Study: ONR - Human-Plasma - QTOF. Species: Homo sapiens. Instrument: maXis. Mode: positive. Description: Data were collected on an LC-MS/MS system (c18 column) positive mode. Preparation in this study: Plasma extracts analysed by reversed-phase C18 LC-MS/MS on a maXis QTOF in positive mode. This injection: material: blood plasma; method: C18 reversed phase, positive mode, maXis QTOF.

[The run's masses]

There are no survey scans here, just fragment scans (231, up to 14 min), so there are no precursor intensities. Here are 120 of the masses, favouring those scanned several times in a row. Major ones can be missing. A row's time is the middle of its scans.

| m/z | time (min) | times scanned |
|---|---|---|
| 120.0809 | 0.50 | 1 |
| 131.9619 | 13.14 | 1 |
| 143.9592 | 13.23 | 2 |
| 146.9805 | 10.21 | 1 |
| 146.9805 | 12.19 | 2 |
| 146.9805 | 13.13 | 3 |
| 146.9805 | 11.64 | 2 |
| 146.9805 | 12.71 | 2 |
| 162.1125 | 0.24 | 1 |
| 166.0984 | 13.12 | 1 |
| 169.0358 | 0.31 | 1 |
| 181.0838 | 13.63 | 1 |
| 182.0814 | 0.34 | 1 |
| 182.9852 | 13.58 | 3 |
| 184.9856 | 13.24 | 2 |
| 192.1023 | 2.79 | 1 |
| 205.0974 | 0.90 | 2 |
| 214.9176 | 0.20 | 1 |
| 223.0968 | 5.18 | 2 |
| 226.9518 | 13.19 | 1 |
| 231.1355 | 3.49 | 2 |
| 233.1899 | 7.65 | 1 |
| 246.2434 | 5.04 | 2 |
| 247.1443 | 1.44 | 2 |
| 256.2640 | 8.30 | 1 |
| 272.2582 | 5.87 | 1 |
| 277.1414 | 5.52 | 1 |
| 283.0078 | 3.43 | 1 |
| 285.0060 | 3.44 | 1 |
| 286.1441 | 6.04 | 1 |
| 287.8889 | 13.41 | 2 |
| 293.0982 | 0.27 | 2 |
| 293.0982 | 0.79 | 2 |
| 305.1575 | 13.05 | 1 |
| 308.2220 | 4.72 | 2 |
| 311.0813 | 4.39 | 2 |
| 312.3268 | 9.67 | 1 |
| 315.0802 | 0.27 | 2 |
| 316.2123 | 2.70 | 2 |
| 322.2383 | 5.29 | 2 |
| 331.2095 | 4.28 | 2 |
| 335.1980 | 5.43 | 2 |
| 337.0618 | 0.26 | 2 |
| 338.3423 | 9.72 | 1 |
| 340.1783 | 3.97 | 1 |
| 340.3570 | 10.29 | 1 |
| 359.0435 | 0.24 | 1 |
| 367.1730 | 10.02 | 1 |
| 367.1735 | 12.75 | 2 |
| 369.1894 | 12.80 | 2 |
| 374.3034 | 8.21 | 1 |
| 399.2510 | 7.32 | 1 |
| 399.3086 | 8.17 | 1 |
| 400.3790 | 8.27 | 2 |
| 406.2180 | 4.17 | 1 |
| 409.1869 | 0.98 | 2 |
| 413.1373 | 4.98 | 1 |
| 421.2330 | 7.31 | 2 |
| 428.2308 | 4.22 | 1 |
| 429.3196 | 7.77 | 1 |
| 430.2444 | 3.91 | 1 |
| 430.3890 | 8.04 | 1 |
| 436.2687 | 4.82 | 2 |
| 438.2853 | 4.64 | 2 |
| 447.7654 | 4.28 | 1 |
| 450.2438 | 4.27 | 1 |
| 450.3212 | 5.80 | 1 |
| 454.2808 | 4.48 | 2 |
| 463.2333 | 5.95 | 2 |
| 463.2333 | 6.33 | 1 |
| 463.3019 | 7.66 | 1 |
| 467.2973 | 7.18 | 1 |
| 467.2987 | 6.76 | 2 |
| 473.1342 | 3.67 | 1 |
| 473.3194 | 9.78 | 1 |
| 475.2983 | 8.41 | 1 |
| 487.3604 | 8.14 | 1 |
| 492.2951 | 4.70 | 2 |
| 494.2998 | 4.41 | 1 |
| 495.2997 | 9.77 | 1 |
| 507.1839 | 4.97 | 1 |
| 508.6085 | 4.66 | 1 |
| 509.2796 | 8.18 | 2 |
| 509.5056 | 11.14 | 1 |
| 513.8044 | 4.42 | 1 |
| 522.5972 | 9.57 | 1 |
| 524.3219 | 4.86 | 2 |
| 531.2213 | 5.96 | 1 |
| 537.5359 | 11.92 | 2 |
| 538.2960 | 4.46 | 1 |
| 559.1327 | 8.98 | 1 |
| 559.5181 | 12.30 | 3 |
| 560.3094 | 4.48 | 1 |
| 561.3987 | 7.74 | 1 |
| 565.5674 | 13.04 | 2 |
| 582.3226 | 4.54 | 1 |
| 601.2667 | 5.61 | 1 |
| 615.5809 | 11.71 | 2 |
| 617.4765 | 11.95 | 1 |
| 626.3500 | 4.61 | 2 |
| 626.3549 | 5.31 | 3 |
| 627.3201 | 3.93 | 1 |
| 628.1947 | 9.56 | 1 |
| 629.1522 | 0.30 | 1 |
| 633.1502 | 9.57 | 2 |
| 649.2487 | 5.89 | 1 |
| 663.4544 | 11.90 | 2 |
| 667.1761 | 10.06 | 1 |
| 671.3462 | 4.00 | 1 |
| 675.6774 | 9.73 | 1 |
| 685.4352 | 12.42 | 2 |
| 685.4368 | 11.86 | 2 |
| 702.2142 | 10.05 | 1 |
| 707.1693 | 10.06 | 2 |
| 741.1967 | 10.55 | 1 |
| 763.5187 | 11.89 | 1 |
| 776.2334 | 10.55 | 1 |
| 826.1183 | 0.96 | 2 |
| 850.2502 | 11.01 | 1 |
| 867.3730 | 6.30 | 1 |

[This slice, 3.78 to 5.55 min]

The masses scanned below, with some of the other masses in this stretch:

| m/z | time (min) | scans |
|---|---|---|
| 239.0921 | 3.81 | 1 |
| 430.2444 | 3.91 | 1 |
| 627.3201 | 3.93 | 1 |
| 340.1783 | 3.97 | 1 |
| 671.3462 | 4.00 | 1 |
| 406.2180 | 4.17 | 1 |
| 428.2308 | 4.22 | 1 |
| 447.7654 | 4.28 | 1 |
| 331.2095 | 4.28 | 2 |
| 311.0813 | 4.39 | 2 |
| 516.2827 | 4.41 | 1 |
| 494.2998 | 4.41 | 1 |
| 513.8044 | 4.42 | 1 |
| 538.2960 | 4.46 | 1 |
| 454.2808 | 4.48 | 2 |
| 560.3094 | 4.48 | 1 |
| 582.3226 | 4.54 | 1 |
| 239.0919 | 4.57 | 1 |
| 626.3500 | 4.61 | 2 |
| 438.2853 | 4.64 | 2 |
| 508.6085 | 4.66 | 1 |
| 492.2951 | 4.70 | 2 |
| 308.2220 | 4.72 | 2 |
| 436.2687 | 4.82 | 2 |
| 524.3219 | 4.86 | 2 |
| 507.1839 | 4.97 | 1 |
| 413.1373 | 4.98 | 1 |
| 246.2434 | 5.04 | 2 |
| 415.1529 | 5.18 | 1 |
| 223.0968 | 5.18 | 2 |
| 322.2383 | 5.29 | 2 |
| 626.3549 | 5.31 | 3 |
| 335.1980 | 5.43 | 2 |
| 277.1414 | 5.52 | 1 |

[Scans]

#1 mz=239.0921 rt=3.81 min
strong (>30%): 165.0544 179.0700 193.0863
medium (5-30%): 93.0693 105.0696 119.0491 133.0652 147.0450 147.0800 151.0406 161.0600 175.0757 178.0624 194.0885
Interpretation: Likely formula C12H14O5 ([M+H]+, ion C12H15O5+). (p = 0.78).
Annotated peaks: 193.0863 C11H13O3+; 179.0700 C10H11O3+; 175.0757 C11H11O2+; 165.0544 C9H9O3+; 161.0600 C10H9O2+; 147.0800 C10H11O+; 147.0450 C9H7O2+; 133.0652 C9H9O+; 119.0491 C8H7O+; 105.0696 C8H9+; 93.0693 C7H9+
Structure candidates for C12H14O5 [M+H]+, most likely first: 3-carboxy-4-methyl-5-propylene-2-furanpropanoic acid, CC=Cc1oc(CCC(=O)O)c(C(=O)O)c1C 35%; 3,4-dimethyl-5-carboxyethyl-2-furanacrylic acid, Cc1c(C=CC(=O)O)oc(CCC(=O)O)c1C 5%; other 60%

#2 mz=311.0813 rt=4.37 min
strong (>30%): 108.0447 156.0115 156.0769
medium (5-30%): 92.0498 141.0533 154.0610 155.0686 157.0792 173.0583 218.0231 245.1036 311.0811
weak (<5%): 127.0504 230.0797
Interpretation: Likely Sulfadimethoxine, COc1cc(NS(=O)(=O)c2ccc(N)cc2)nc(OC)n1 (C12H14N4O4S, [M+H]+). (p = 0.79). Class: Benzene and substituted derivatives.
Annotated peaks: 311.0811 C12H15N4O4S+ (precursor); 245.1036 C12H13N4O2+; 218.0231 C6H8N3O4S+ (*S(=O)(=O)Nc1cc(OC)nc(OC)n1); 156.0769 C6H10N3O2+ (*Nc1cc(OC)nc(OC)n1); 156.0115 C6H6NO2S+ (*S(=O)(=O)c1ccc(N)cc1); 154.0610 C6H8N3O2+ (*Nc1cc(OC)nc(OC)n1); 108.0447 C6H6NO+; 92.0498 C6H6N+ (*c1ccc(N)cc1)
Structure candidates for C12H14N4O4S [M+H]+, most likely first: Sulfadimethoxine, COc1cc(NS(=O)(=O)c2ccc(N)cc2)nc(OC)n1 79%; sulphamoprine, COc1cc(OC)nc(NS(=O)(=O)c2ccc(N)cc2)n1 9%; Sulfadoxine, COc1ncnc(NS(=O)(=O)c2ccc(N)cc2)c1OC 5%; other 7%

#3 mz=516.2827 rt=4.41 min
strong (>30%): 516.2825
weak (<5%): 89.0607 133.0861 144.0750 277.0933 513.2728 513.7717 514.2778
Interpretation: Tentative composition C22H46NO10S+. This scan alone may not settle the call.

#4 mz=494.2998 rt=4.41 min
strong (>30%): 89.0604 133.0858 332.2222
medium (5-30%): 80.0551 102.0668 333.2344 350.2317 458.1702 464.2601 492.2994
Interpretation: Small ions: 133.0858 C6H13O3+, 102.0668 C3H8N3O+, 89.0604 C4H9O2+. Commonly read as 133.0858 (polyethylene glycol unit), 89.0604 (polyethylene glycol unit), though other structures fit.

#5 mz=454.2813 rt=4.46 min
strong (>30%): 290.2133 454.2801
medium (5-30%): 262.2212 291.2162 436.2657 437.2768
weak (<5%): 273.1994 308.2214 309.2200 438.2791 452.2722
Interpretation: Likely formula C24H39NO7 ([M+H]+, ion C24H40NO7+).

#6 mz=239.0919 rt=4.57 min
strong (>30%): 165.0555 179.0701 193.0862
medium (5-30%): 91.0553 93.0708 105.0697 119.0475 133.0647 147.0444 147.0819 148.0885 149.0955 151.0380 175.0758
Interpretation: Likely formula C12H14O5 ([M+H]+, ion C12H15O5+). (p = 0.78).
Annotated peaks: 193.0862 C11H13O3+; 179.0701 C10H11O3+; 175.0758 C11H11O2+; 165.0555 C9H9O3+; 149.0955 C10H13O+; 147.0444 C9H7O2+; 133.0647 C9H9O+; 105.0697 C8H9+; 93.0708 C7H9+; 91.0553 C7H7+
Structure candidates for C12H14O5 [M+H]+, most likely first: 3-carboxy-4-methyl-5-propylene-2-furanpropanoic acid, CC=Cc1oc(CCC(=O)O)c(C(=O)O)c1C 22%; 3,4-dimethyl-5-carboxyethyl-2-furanacrylic acid, Cc1c(C=CC(=O)O)oc(CCC(=O)O)c1C 5%; other 73%

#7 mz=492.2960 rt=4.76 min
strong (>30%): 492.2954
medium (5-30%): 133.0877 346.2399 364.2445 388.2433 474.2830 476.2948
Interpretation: Tentative composition C27H42NO7+.

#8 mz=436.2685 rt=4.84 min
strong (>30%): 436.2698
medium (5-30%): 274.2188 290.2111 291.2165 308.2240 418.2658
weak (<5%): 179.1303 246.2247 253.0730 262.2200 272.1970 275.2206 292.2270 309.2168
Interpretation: Tentative composition C24H38NO6+. This scan alone may not settle the call.

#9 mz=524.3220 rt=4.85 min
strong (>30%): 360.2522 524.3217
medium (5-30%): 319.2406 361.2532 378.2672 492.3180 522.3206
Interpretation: Tentative composition C28H46NO8+. (p = 0.61)

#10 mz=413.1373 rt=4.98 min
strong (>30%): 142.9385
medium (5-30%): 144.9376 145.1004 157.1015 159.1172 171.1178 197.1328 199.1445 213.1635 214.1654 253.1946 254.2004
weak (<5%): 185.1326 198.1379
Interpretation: Small ions: 159.1172 C12H15+, 157.1015 C12H13+.

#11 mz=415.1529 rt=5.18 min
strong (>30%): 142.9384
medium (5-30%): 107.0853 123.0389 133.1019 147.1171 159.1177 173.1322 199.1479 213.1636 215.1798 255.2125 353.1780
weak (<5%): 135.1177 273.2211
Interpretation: Small ions: 147.1171 C11H15+, 133.1019 C10H13+, 107.0853 C8H11+.

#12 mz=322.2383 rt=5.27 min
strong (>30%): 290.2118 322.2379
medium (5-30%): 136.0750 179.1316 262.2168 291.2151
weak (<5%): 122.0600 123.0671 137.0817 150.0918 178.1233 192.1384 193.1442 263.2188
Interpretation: Tentatively methyl 12-(5-hydroxy-6-methyl-2-pyridinyl)dodecanoate, COC(=O)CCCCCCCCCCCc1ccc(O)c(C)n1 or a related isomer (C19H31NO3, [M+H]+). (p = 0.51).
Annotated peaks: 322.2379 C19H32NO3+ (precursor); 290.2118 C18H28NO2+; 262.2168 C17H28NO+; 192.1384 C12H18NO+; 179.1316 C11H17NO+•; 136.0750 C8H10NO+; 122.0600 C7H8NO+
Structure candidates for C19H31NO3 [M+H]+, most likely first: methyl 12-(5-hydroxy-6-methyl-2-pyridinyl)dodecanoate, COC(=O)CCCCCCCCCCCc1ccc(O)c(C)n1 27%; other 73%

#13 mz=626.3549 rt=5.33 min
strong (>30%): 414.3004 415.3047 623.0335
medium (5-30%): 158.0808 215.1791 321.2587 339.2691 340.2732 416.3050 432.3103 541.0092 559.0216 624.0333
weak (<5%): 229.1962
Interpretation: Likely formula C32H51NO11 ([M+H]+, ion C32H52NO11+).

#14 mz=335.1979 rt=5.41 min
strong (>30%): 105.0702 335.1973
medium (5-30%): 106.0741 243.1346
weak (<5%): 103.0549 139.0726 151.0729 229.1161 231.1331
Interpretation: Likely formula C19H22N6 ([M+H]+, ion C19H23N6+). This scan alone may not settle the call. (p = 0.84).
Annotated peaks: 335.1973 C19H23N6+ (precursor); 105.0702 C8H9+

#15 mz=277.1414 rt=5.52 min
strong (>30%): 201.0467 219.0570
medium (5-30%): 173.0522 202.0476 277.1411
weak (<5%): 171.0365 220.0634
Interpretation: Composition C14H22NaO4+; not identified further. This ion alone may not settle the call. Some main peaks are unassigned, so the spectrum may be mixed.

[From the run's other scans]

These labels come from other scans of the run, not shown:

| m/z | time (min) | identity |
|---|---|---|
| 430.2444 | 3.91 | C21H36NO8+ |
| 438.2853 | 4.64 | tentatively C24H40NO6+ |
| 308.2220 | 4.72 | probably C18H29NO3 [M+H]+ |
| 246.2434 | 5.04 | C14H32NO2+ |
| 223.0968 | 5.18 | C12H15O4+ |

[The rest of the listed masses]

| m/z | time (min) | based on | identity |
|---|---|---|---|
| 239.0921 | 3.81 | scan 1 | probably C12H14O5 [M+H]+ |
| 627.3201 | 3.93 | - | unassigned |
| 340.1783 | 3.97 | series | likely an ethoxylated polymer, one of a series 44.026 Da apart in neutral mass |
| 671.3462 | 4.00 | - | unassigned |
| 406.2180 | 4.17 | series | likely an ethoxylated polymer, one of a series 44.026 Da apart in neutral mass |
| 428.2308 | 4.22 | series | likely an ethoxylated polymer, one of a series 44.026 Da apart in neutral mass |
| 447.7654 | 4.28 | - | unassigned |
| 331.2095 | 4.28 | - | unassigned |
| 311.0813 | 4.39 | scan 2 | likely Sulfadimethoxine, C12H14N4O4S [M+H]+, often an added standard |
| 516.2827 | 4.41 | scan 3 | tentatively C22H46NO10S+, in a PEG-type series, so probably a contaminant |
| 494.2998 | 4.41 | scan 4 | unassigned |
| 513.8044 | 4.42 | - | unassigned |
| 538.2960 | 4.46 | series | likely an ethoxylated polymer, one of a series 44.026 Da apart in neutral mass |
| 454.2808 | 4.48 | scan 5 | probably C24H39NO7 [M+H]+ |
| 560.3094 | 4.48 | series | likely an ethoxylated polymer, one of a series 44.026 Da apart in neutral mass |
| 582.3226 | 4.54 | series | likely an ethoxylated polymer, one of a series 44.026 Da apart in neutral mass |
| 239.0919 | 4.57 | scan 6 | probably C12H14O5 [M+H]+ |
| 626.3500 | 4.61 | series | likely an ethoxylated polymer, one of a series 44.026 Da apart in neutral mass |
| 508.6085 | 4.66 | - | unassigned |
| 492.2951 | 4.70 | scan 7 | tentatively C27H42NO7+ |
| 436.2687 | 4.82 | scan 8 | tentatively C24H38NO6+ |
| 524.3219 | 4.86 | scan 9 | tentatively C28H46NO8+ |
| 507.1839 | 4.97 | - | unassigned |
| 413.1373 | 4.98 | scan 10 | unassigned |
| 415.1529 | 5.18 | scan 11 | unassigned |
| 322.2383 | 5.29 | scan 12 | tentatively methyl 12-(5-hydroxy-6-methyl-2-pyridinyl)dodecanoate or an isomer, C19H31NO3 [M+H]+ |
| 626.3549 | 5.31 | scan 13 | probably C32H51NO11 [M+H]+ |
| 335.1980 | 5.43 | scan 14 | probably C19H22N6 [M+H]+ |
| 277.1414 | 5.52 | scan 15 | probably C14H22NaO4+ (the spectrum may be mixed) |